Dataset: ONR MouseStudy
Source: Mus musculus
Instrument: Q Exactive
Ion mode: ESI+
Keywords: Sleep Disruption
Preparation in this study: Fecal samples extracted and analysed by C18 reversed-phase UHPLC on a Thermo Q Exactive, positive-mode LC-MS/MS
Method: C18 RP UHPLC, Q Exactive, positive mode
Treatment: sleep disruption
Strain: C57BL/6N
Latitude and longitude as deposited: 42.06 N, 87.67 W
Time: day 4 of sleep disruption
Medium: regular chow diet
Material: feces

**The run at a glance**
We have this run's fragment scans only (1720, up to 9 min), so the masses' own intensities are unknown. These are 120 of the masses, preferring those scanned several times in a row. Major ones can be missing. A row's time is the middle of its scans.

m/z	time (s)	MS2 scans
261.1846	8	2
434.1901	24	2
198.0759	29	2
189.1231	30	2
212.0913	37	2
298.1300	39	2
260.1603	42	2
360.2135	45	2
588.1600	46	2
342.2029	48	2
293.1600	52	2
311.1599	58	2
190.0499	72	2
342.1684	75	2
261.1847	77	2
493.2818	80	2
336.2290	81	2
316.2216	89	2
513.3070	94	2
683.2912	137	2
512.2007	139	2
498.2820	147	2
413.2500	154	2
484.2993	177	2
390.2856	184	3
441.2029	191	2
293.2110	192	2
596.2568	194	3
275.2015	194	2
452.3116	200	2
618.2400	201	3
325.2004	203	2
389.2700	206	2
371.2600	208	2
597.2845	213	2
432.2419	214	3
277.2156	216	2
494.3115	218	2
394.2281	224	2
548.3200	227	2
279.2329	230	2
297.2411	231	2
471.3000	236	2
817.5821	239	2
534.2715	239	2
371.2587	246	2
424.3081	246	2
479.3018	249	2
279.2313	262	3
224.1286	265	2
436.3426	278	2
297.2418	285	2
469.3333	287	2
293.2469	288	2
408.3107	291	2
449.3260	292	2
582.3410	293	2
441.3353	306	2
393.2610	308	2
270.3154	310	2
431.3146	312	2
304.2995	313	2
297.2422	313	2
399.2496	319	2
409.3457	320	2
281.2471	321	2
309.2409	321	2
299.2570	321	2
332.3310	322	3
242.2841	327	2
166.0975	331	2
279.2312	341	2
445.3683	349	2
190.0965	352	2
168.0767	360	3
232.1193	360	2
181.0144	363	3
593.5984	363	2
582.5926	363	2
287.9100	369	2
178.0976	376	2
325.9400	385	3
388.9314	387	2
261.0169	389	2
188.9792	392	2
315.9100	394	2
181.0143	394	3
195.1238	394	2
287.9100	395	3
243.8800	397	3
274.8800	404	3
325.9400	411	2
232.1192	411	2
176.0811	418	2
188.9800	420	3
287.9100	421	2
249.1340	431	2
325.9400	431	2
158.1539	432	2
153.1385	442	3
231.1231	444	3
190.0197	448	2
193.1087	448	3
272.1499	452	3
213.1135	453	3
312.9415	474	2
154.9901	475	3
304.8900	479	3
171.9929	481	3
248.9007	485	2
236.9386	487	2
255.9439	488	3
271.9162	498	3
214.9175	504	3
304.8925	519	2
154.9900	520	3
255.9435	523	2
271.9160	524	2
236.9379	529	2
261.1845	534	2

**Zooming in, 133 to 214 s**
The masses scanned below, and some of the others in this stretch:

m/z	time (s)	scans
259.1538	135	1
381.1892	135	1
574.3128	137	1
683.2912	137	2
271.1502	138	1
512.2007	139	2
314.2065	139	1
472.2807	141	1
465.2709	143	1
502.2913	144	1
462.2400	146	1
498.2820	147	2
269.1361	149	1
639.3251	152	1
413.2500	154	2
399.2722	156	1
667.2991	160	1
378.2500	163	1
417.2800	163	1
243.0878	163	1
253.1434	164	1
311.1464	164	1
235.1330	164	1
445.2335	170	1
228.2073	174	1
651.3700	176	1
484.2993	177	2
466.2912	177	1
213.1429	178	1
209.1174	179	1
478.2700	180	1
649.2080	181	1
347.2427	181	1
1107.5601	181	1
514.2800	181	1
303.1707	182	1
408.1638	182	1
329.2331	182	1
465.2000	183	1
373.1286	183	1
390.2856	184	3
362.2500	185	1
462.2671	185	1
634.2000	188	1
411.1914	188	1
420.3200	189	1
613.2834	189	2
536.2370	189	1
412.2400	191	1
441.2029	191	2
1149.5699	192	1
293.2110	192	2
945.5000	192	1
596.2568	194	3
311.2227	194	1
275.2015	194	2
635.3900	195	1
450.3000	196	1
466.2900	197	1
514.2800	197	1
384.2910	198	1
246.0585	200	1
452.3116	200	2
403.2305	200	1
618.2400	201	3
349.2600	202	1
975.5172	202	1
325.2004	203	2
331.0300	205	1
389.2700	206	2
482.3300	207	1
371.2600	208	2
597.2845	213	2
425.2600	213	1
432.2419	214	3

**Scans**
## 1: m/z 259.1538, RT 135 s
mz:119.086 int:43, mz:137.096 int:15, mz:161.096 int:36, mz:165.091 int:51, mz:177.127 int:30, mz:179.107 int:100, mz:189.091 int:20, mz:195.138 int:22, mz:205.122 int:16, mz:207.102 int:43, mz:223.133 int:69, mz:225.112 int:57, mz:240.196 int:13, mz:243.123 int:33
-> Ion C13H23O5+; neutral C13H22O5, RDBE 3; structure open.
Assigned peaks: m/z 119.086 C9H11+ | m/z 137.096 C9H13O+ | m/z 161.096 C11H13O+ | m/z 165.091 C10H13O2+ | m/z 177.127 C12H17O+ | m/z 179.107 C11H15O2+ | m/z 189.091 C12H13O2+ | m/z 195.138 C12H19O2+ | m/z 205.122 C13H17O2+ | m/z 207.102 C12H15O3+ | m/z 223.133 C13H19O3+ | m/z 225.112 C12H17O4+ | m/z 243.123 C12H19O5+

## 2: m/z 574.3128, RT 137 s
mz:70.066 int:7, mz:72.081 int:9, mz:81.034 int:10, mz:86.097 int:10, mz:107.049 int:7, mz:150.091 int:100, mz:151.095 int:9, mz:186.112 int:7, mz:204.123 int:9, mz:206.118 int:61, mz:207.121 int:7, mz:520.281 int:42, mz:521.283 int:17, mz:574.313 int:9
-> Precursor loses 3 H2O to 520.281. By mass alone: 86.097 C5H12N+, 72.081 C4H10N+, 70.066 C4H8N+.

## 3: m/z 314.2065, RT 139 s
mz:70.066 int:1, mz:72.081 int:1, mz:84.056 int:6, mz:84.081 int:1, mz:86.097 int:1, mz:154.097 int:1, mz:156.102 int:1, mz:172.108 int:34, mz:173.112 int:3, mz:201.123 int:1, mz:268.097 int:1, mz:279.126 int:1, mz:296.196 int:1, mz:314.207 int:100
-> [M+H]+ of C15H27N3O4; best candidate, uncertain: CC(C)=CCCC(C(=O)O)C1CN(CC(O)CCO)C(=N)N1.
Assigned peaks: m/z 84.056 C3H6N3+ | m/z 172.108 C7H14N3O2+ | m/z 314.207 C15H28N3O4+ precursor
Ranked candidates for C15H27N3O4 [M+H]+: CC(C)=CCCC(C(=O)O)C1CN(CC(O)CCO)C(=N)N1 (0.54) | none of these (0.46)

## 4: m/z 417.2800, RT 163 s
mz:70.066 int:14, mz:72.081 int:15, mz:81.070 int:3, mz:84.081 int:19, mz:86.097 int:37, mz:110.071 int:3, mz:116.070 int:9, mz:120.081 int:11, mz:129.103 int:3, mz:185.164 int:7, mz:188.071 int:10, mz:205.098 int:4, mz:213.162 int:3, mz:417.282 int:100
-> By mass alone: 120.081 C8H10N+, 116.070 C5H10NO2+, 86.097 C5H12N+, 84.081 C5H10N+, 81.070 C6H9+, 72.081 C4H10N+, 70.066 C4H8N+. Possible markers: 120.081 (phenylalanine immonium), 86.097 (leucine or isoleucine immonium), 84.081 (lysine or pipecolate immonium).

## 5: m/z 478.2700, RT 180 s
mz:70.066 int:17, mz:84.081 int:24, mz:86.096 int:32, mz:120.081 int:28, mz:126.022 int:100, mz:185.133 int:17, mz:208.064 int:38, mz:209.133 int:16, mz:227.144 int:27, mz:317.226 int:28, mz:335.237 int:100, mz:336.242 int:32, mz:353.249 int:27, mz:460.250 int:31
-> Formula candidates: C28H36N3O4+, score 0.10. By mass alone: 120.081 C8H10N+, 86.096 C5H12N+, 84.081 C5H10N+, 70.066 C4H8N+. Possible markers: 120.081 (phenylalanine immonium), 86.096 (leucine or isoleucine immonium), 84.081 (lysine or pipecolate immonium).

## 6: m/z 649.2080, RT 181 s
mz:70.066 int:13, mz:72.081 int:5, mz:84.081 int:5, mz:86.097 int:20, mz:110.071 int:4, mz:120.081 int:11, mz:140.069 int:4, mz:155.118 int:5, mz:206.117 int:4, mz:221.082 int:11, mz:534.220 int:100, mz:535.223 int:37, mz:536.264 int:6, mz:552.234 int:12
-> By mass alone: 120.081 C8H10N+, 86.097 C5H12N+, 72.081 C4H10N+, 70.066 C4H8N+. Possible markers: 86.097 (leucine or isoleucine immonium).

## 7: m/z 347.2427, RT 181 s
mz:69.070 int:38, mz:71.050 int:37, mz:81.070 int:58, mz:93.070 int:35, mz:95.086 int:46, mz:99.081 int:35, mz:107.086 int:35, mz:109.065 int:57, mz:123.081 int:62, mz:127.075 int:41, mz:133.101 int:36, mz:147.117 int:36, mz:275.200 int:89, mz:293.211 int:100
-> Formula candidates: C18H35O6+, score 0.72. If right, neutral C18H34O6, [M+H]+. Assuming C18H35O6+: assigned ions: 293.211 C18H29O3+, 275.200 C18H27O2+, 147.117 C11H15+, 133.101 C10H13+, 127.075 C7H11O2+, 123.081 C8H11O+, 109.065 C7H9O+, 107.086 C8H11+, 99.081 C6H11O+, 95.086 C7H11+, 93.070 C7H9+, 81.070 C6H9+, 71.050 C4H7O+, 69.070 C5H9+. Precursor loses 3 H2O to 293.211.

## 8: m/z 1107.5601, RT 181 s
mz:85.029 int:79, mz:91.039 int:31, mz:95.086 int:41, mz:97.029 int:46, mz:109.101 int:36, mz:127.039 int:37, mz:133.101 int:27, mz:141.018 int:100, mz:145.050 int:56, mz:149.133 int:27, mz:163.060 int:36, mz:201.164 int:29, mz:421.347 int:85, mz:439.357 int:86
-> Tentatively CC1(C)CC2C3=CCC4C5(C)CCC(OC6OC(C(=O)O)C(O)C(O)C6OC6OC(CO)C(O)C(O)C6OC6OC(CO)C(O)C(O)C6O)C(C)(CO)C5CCC4(C)C3(C)CCC2(C)C(OC2OCC(O)C(O)C2O)C1O or a related isomer (C53H86O24, [M+H]+).
Assigned peaks: m/z 85.029 C4H5O2+ | m/z 91.039 C3H7O3+ | m/z 95.086 C7H11+ | m/z 97.029 C5H5O2+ | m/z 109.101 C8H13+ | m/z 127.039 C6H7O3+ | m/z 133.101 C10H13+ | m/z 141.018 C6H5O4+ | m/z 145.050 C6H9O4+ | m/z 149.133 C11H17+ | m/z 163.060 C6H11O5+ | m/z 201.164 C15H21+ | m/z 421.347 C30H45O+ | m/z 439.357 C30H47O2+

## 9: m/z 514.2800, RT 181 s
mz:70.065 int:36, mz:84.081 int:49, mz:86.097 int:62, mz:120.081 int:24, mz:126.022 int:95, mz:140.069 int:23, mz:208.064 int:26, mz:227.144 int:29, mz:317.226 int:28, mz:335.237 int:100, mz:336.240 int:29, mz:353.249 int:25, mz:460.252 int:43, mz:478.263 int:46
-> C26H44NO7S+; most likely C26H43NO7S as [M+H]+. No structure assigned.
Assigned peaks: m/z 70.065 C4H8N+ | m/z 84.081 C5H10N+ | m/z 86.097 C5H12N+ | m/z 120.081 C8H10N+ | m/z 126.022 C2H8NO3S+ | m/z 208.064 C7H14NO4S+ | m/z 227.144 C16H19O+ | m/z 317.226 C24H29+ | m/z 335.237 C24H31O+ | m/z 460.252 C26H38NO4S+ | m/z 478.263 C26H40NO5S+
Ranked candidates for C26H43NO7S [M+H]+: 7-oxo-taurodeoxycholate, CC(CCC(=O)NCCS(=O)(=O)O)C1CCC2C3C(=O)CC4CC(O)CCC4(C)C3CC(O)C12C (0.18) | CC(CCC(=O)NCCS(=O)(=O)O)C1CCC2C3C(=O)C(O)C4CC(O)CCC4(C)C3CCC12C (in silico) (0.04) | CC(CCC(=O)NCCS(=O)(=O)O)C1CC(O)C2=C3CCC4CC(O)CCC4(C)C3CC(O)C21C (in silico) (0.03) | none of these (0.75)

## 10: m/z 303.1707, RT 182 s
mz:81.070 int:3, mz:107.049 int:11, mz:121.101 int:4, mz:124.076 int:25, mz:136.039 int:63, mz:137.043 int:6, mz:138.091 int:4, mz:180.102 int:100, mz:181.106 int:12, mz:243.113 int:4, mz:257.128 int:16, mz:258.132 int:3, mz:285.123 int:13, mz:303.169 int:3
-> Best ion formula, uncertain: C17H23N2O3+.
Assigned peaks: m/z 107.049 C7H7O+ | m/z 121.101 C9H13+ | m/z 124.076 C7H10NO+ | m/z 136.039 C7H6NO2+ | m/z 180.102 C10H14NO2+ | m/z 257.128 C15H17N2O2+ | m/z 303.169 C17H23N2O3+ precursor

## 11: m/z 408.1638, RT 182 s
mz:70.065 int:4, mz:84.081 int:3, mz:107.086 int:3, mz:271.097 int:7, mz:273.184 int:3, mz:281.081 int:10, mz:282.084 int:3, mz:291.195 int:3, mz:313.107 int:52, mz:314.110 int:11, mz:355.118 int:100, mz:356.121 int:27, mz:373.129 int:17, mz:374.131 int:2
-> C20H26NO8+; most likely C20H22O8 as [M+NH4]+. No structure assigned.
Assigned peaks: m/z 271.097 C16H15O4+ | m/z 281.081 C17H13O4+ | m/z 313.107 C18H17O5+ | m/z 355.118 C20H19O6+ | m/z 373.129 C20H21O7+
Ranked candidates for C20H22O8 [M+NH4]+: COc1cc(CCC(=O)O)cc(-c2cc(CCC(=O)O)cc(OC)c2O)c1O (0.43) | COc1ccc(-c2c(C(=O)O)cc(OC)c(OC)c2OC)c(CCC(=O)O)c1 (0.05) | none of these (0.52)

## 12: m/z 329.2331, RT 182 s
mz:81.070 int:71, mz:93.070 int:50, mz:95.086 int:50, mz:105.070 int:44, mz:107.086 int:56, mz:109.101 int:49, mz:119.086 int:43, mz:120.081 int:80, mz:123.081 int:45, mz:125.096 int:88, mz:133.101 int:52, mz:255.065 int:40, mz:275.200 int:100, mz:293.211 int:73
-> Precursor loses 2 H2O to 293.211, 3 H2O to 275.200. By mass alone: 120.081 C8H10N+, 119.086 C9H11+, 109.101 C8H13+, 107.086 C8H11+, 105.070 C8H9+, 95.086 C7H11+, 93.070 C7H9+, 81.070 C6H9+. Possible markers: 120.081 (phenylalanine immonium).

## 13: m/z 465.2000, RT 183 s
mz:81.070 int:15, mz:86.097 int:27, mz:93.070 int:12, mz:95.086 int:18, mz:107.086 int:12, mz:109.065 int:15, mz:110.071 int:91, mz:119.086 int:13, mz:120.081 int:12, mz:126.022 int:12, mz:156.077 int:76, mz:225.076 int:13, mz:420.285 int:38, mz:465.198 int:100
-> C24H30N2NaO6+; most likely C24H30N2O6 as [M+Na]+. No structure assigned. This ion alone may not settle the call.
Assigned peaks: m/z 81.070 C6H9+ | m/z 86.097 C5H12N+ | m/z 93.070 C7H9+ | m/z 95.086 C7H11+ | m/z 107.086 C8H11+ | m/z 109.065 C7H9O+ | m/z 119.086 C9H11+ | m/z 120.081 C8H10N+ | m/z 225.076 C11H13O5+ | m/z 465.198 C24H30N2NaO6+ precursor

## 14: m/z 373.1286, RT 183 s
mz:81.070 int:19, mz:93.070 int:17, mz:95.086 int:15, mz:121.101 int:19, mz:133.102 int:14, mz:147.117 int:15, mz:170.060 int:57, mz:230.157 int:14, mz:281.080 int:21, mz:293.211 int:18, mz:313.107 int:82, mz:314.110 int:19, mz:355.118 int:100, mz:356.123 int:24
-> Appears at about the same time as scan 11, and together they fit one molecule, C20H22O8, as [M+NH4]+ there and [M+H-H2O]+ here. From this scan alone: Formula candidates: C12H25N2O9S+, score 0.15. Precursor loses H2O to 355.118, C2H4O2 to 313.107. By mass alone: 147.117 C11H15+, 133.102 C10H13+, 121.101 C9H13+, 95.086 C7H11+, 93.070 C7H9+, 81.070 C6H9+.

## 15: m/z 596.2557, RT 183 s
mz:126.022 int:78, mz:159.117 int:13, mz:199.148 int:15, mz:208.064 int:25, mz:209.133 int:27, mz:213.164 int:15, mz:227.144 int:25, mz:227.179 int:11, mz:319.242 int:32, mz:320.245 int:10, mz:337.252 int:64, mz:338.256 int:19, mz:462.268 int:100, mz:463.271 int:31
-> Tentatively 3-Sulfocholyltaurine, CC(CCC(=O)NCCS(=O)(=O)O)C1CCC2C3C(O)CC4CC(OS(=O)(=O)O)CCC4(C)C3CC(O)C12C or a related isomer (C26H45NO10S2, [M+H]+).
Assigned peaks: m/z 126.022 C2H8NO3S+ | m/z 159.117 C12H15+ | m/z 199.148 C15H19+ | m/z 208.064 C7H14NO4S+ | m/z 209.133 C16H17+ | m/z 213.164 C16H21+ | m/z 227.144 C16H19O+ | m/z 227.179 C17H23+ | m/z 319.242 C24H31+ | m/z 337.252 C24H33O+ | m/z 462.268 C22H40NO9+
Ranked candidates for C26H45NO10S2 [M+H]+: 3-Sulfocholyltaurine, CC(CCC(=O)NCCS(=O)(=O)O)C1CCC2C3C(O)CC4CC(OS(=O)(=O)O)CCC4(C)C3CC(O)C12C (0.40) | CC(CCC(=O)NCCS(=O)(=O)O)C1CCC2C3C(OS(=O)(=O)O)CC4CC(O)CCC4(C)C3CC(O)C12C (0.13) | CC(CCC(=O)NCCS(=O)(=O)O)C1CCC2C3C(OS(=O)(=O)O)C(O)C4CC(O)CCC4(C)C3CCC12C (0.06) | none of these (0.41)

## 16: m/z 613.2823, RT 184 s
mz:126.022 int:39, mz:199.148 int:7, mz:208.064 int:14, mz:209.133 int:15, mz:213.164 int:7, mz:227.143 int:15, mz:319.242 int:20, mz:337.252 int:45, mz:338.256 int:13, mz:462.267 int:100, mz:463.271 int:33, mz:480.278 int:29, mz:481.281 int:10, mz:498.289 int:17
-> Tentatively 3-Sulfocholyltaurine, CC(CCC(=O)NCCS(=O)(=O)O)C1CCC2C3C(O)CC4CC(OS(=O)(=O)O)CCC4(C)C3CC(O)C12C or a related isomer (C26H45NO10S2, [M+NH4]+). Likely class: Steroids and steroid derivatives.
Assigned peaks: m/z 126.022 C2H8NO3S+ | m/z 199.148 C15H19+ | m/z 208.064 C7H14NO4S+ | m/z 213.164 C16H21+ | m/z 227.143 C16H19O+ | m/z 462.267 C22H40NO9+ | m/z 480.278 C22H42NO10+ | m/z 498.289 C23H48NO6S2+
Ranked candidates for C26H45NO10S2 [M+NH4]+: 3-Sulfocholyltaurine, CC(CCC(=O)NCCS(=O)(=O)O)C1CCC2C3C(O)CC4CC(OS(=O)(=O)O)CCC4(C)C3CC(O)C12C (0.28) | CC(CCC(=O)NCCS(=O)(=O)O)C1CCC2C3C(OS(=O)(=O)O)CC4CC(O)CCC4(C)C3CC(O)C12C (0.14) | CC(CCC(=O)NCCS(=O)(=O)O)C1CCC2C3C(O)CC4CC(O)CCC4(C)C3CC(OS(=O)(=O)O)C12C (in silico) (0.03) | none of these (0.55)

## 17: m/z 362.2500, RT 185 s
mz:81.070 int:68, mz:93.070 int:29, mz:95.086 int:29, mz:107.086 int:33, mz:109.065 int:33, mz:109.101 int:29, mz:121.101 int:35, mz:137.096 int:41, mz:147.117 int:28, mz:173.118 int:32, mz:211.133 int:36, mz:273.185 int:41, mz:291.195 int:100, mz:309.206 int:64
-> By mass alone: 147.117 C11H15+, 121.101 C9H13+, 109.101 C8H13+, 107.086 C8H11+, 95.086 C7H11+, 93.070 C7H9+, 81.070 C6H9+.

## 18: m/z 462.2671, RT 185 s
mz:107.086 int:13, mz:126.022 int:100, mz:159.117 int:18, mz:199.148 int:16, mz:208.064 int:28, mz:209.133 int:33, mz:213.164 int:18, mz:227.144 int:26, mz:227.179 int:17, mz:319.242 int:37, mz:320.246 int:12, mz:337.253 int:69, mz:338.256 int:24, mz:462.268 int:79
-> Best ion formula, uncertain: C26H40NO4S+.
Assigned peaks: m/z 107.086 C8H11+ | m/z 126.022 C2H8NO3S+ | m/z 159.117 C12H15+ | m/z 199.148 C15H19+ | m/z 208.064 C7H14NO4S+ | m/z 209.133 C16H17+ | m/z 213.164 C16H21+ | m/z 227.144 C16H19O+ | m/z 227.179 C17H23+ | m/z 319.242 C24H31+ | m/z 337.253 C24H33O+ | m/z 462.268 C26H40NO4S+ precursor

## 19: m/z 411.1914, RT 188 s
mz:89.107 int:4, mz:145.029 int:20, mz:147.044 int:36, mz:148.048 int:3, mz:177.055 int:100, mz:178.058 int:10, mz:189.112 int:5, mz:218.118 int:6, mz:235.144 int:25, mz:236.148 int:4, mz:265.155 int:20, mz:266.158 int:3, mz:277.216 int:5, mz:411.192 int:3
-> [M+H]+ of C23H26N2O5, probably COc1cc(C=CC(=O)NCCCCNC(=O)C=Cc2ccc(O)cc2)ccc1O.
Assigned peaks: m/z 145.029 C9H5O2+ | m/z 147.044 C9H7O2+ coumaroyl acylium | m/z 177.055 C10H9O3+ feruloyl acylium | m/z 189.112 C9H17O4+ | m/z 218.118 C13H16NO2+ (*CCCCNC(=O)C=Cc1ccc(O)cc1) | m/z 235.144 C13H19N2O2+ (*NCCCCNC(=O)C=Cc1ccc(O)cc1) | m/z 265.155 C14H21N2O3+ | m/z 411.192 C23H27N2O5+ precursor
Ranked candidates for C23H26N2O5 [M+H]+: COc1cc(C=CC(=O)NCCCCNC(=O)C=Cc2ccc(O)cc2)ccc1O (0.72) | Coumaroyl feruloylputrescine, COc1cc(C=CC(=O)N(CCCCN)C(=O)C=Cc2ccc(O)cc2)ccc1O (0.04) | none of these (0.24)

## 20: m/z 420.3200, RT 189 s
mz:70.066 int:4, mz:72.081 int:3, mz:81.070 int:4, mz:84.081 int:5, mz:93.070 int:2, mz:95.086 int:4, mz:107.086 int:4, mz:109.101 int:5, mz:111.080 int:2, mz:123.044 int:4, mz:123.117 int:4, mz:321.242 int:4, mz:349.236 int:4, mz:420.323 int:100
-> By mass alone: 123.117 C9H15+, 109.101 C8H13+, 107.086 C8H11+, 95.086 C7H11+, 93.070 C7H9+, 84.081 C5H10N+, 81.070 C6H9+, 72.081 C4H10N+, 70.066 C4H8N+. Possible markers: 84.081 (lysine or pipecolate immonium), 70.066 (proline immonium).

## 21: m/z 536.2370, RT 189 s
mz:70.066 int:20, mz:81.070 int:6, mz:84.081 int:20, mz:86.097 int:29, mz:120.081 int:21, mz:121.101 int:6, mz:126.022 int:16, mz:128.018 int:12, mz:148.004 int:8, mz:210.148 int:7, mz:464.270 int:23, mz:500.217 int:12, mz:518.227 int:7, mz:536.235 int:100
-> Precursor loses H2O to 518.227, 2 H2O to 500.217. By mass alone: 121.101 C9H13+, 120.081 C8H10N+, 86.097 C5H12N+, 84.081 C5H10N+, 81.070 C6H9+, 70.066 C4H8N+. Possible markers: 120.081 (phenylalanine immonium), 86.097 (leucine or isoleucine immonium), 84.081 (lysine or pipecolate immonium).

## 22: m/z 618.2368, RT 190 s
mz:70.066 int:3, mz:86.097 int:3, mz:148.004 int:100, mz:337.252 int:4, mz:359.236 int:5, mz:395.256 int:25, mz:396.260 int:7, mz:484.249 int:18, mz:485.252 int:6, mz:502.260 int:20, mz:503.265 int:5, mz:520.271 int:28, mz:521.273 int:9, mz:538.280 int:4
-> Tentatively 3-Sulfocholyltaurine, CC(CCC(=O)NCCS(=O)(=O)O)C1CCC2C3C(O)CC4CC(OS(=O)(=O)O)CCC4(C)C3CC(O)C12C or a related isomer (C26H45NO10S2, [M+Na]+).
Assigned peaks: m/z 520.271 C26H43NNaO6S+ | m/z 538.280 C26H45NNaO7S+
Ranked candidates for C26H45NO10S2 [M+Na]+: 3-Sulfocholyltaurine, CC(CCC(=O)NCCS(=O)(=O)O)C1CCC2C3C(O)CC4CC(OS(=O)(=O)O)CCC4(C)C3CC(O)C12C (0.14) | CC(CCC(=O)NCCS(=O)(=O)O)C1CCC2C3C(OS(=O)(=O)O)CC4CC(O)CCC4(C)C3CC(O)C12C (0.09) | CC(CCC(=O)NCCS(=O)(=O)O)C1CCC2C3C(OS(=O)(=O)O)C(O)C4CC(O)CCC4(C)C3CCC12C (0.07) | none of these (0.70)

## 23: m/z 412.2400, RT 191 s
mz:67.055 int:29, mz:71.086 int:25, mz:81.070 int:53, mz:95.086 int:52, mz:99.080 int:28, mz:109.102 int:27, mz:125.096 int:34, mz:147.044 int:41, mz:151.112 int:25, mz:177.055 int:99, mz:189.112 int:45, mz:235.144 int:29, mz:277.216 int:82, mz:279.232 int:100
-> By mass alone: 109.102 C8H13+, 95.086 C7H11+, 81.070 C6H9+, 71.086 C5H11+, 67.055 C5H7+.

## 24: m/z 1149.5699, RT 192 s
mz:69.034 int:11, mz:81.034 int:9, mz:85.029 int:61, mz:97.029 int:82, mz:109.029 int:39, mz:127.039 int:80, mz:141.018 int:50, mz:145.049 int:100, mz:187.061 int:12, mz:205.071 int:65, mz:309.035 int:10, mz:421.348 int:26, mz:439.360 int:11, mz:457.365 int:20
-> The ion is C55H89O25+. A better scan would help confirm this.
Assigned peaks: m/z 69.034 C4H5O+ | m/z 81.034 C5H5O+ | m/z 85.029 C4H5O2+ | m/z 97.029 C5H5O2+ | m/z 109.029 C6H5O2+ | m/z 127.039 C6H7O3+ | m/z 141.018 C6H5O4+ | m/z 145.049 C6H9O4+ | m/z 187.061 C8H11O5+ | m/z 205.071 C8H13O6+ | m/z 421.348 C30H45O+ | m/z 457.365 C30H49O3+

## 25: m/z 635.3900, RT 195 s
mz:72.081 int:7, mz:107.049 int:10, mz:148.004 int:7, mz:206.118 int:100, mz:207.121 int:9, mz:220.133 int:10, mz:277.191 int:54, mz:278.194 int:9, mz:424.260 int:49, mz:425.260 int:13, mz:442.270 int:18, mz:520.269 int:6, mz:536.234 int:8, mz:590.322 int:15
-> By mass alone: 72.081 C4H10N+.

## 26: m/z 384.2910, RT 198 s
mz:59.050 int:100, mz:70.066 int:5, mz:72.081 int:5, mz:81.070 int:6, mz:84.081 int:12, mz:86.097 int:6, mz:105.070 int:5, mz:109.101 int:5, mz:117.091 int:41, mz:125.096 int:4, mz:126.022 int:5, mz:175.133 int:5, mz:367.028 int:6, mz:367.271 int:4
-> Formula candidates: C25H38NO2+, score 0.39. By mass alone: 109.101 C8H13+, 86.097 C5H12N+, 84.081 C5H10N+, 81.070 C6H9+, 70.066 C4H8N+, 59.050 C3H7O+.

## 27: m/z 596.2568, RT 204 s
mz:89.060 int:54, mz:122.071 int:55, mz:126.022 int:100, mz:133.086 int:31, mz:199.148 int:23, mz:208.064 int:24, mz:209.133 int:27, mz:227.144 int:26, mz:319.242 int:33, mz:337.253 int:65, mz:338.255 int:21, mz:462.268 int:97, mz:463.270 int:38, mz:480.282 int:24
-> Tentatively 3-Sulfocholyltaurine, CC(CCC(=O)NCCS(=O)(=O)O)C1CCC2C3C(O)CC4CC(OS(=O)(=O)O)CCC4(C)C3CC(O)C12C or a related isomer (C26H45NO10S2, [M+H]+).
Assigned peaks: m/z 89.060 C4H9O2+ | m/z 126.022 C2H8NO3S+ | m/z 133.086 C6H13O3+ | m/z 199.148 C15H19+ | m/z 208.064 C7H14NO4S+ | m/z 209.133 C16H17+ | m/z 227.144 C16H19O+ | m/z 319.242 C24H31+ | m/z 337.253 C24H33O+ | m/z 462.268 C22H40NO9+
Ranked candidates for C26H45NO10S2 [M+H]+: 3-Sulfocholyltaurine, CC(CCC(=O)NCCS(=O)(=O)O)C1CCC2C3C(O)CC4CC(OS(=O)(=O)O)CCC4(C)C3CC(O)C12C (0.22) | CC(CCC(=O)NCCS(=O)(=O)O)C1CCC2C3C(OS(=O)(=O)O)CC4CC(O)CCC4(C)C3CC(O)C12C (0.08) | CC(CCC(=O)NCCS(=O)(=O)O)C1CCC2C3C(OS(=O)(=O)O)C(O)C4CC(O)CCC4(C)C3CCC12C (0.03) | none of these (0.67)

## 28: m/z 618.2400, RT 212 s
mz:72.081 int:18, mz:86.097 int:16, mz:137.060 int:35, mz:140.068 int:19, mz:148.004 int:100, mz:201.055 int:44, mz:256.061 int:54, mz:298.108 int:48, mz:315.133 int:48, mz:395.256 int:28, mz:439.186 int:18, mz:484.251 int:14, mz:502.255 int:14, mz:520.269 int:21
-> Tentatively 3-Sulfocholyltaurine, CC(CCC(=O)NCCS(=O)(=O)O)C1CCC2C3C(O)CC4CC(OS(=O)(=O)O)CCC4(C)C3CC(O)C12C or a related isomer (C26H45NO10S2, [M+Na]+). A better scan would help confirm this.
Assigned peaks: m/z 72.081 C4H10N+ | m/z 86.097 C5H12N+ | m/z 137.060 C8H9O2+ | m/z 140.068 C5H11NNaO2+ | m/z 520.269 C26H43NNaO6S+
Ranked candidates for C26H45NO10S2 [M+Na]+: 3-Sulfocholyltaurine, CC(CCC(=O)NCCS(=O)(=O)O)C1CCC2C3C(O)CC4CC(OS(=O)(=O)O)CCC4(C)C3CC(O)C12C (0.13) | CC(CCC(=O)NCCS(=O)(=O)O)C1CCC2C3C(OS(=O)(=O)O)CC4CC(O)CCC4(C)C3CC(O)C12C (0.08) | CC(CCC(=O)NCCS(=O)(=O)O)C1CCC2C3C(OS(=O)(=O)O)C(O)C4CC(O)CCC4(C)C3CCC12C (0.06) | none of these (0.73)

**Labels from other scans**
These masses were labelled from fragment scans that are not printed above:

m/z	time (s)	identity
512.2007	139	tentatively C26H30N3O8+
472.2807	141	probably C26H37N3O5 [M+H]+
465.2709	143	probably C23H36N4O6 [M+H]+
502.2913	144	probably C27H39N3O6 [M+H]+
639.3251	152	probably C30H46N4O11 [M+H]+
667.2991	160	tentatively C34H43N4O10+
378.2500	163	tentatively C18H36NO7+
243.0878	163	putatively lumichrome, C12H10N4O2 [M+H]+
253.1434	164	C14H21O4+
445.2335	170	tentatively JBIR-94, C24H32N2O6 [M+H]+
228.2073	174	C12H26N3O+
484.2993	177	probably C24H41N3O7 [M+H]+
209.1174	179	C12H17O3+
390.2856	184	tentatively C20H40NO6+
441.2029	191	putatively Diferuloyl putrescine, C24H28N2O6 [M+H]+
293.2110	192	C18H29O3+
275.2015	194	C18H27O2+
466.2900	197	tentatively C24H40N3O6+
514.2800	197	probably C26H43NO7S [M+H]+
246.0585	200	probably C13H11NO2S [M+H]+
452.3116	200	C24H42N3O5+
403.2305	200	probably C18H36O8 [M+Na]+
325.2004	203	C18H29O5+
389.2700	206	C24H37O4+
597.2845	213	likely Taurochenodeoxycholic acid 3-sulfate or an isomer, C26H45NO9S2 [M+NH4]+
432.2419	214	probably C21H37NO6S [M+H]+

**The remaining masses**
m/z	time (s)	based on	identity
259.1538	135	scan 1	C13H23O5+
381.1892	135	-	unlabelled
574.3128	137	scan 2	unlabelled
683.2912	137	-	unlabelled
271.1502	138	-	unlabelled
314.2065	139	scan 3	tentatively CC(C)=CCCC(C(=O)O)C1CN(CC(O)CCO)C(=N)N1, C15H27N3O4 [M+H]+
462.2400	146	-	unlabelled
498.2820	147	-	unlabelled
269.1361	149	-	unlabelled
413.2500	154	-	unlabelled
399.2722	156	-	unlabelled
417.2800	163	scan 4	unlabelled
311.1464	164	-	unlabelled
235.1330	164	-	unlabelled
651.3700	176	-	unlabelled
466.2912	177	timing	probably [M+H-H2O]+ of the molecule that gives 484.2993 (C24H41N3O7)
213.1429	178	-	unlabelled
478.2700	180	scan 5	unlabelled
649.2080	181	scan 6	unlabelled
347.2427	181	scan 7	unlabelled
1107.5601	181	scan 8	tentatively CC1(C)CC2C3=CCC4C5(C)CCC(OC6OC(C(=O)O)C(O)C(O)C6OC6OC(CO)C(O)C(O)C6OC6OC(CO)C(O)C(O)C6O)C(C)(CO)C5CCC4(C)C3(C)CCC2(C)C(OC2OCC(O)C(O)C2O)C1O or an isomer, C53H86O24 [M+H]+
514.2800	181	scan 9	probably C26H43NO7S [M+H]+
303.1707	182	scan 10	tentatively C17H23N2O3+
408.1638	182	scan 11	probably C20H22O8 [M+NH4]+
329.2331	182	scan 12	unlabelled
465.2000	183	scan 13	probably C24H30N2O6 [M+Na]+
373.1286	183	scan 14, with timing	probably [M+H-H2O]+ of the molecule that gives 408.1638 (C20H22O8)
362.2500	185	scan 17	unlabelled
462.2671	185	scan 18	tentatively C26H40NO4S+
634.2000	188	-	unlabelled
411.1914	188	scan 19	likely COc1cc(C=CC(=O)NCCCCNC(=O)C=Cc2ccc(O)cc2)ccc1O, C23H26N2O5 [M+H]+
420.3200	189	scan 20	unlabelled
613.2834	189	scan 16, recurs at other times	tentatively 3-Sulfocholyltaurine or an isomer, C26H45NO10S2 [M+NH4]+ (perhaps background, or a peak's tail)
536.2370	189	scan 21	unlabelled
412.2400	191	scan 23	unlabelled
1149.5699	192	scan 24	probably C55H89O25+
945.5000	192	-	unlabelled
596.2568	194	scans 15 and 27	tentatively 3-Sulfocholyltaurine or an isomer, C26H45NO10S2 [M+H]+
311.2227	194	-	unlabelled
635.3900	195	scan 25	unlabelled
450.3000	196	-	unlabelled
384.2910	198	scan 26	unlabelled
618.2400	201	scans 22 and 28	tentatively 3-Sulfocholyltaurine or an isomer, C26H45NO10S2 [M+Na]+
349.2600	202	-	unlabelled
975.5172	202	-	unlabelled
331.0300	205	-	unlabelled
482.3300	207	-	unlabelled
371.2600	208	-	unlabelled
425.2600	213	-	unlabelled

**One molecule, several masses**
- At 177 s, 2 masses probably come from one molecule, C24H41N3O7: 484.2993 [M+H]+ and 466.2912 [M+H-H2O]+.
- At 182 s, 2 masses probably come from one molecule, C20H22O8: 408.1638 [M+NH4]+ and 373.1286 [M+H-H2O]+.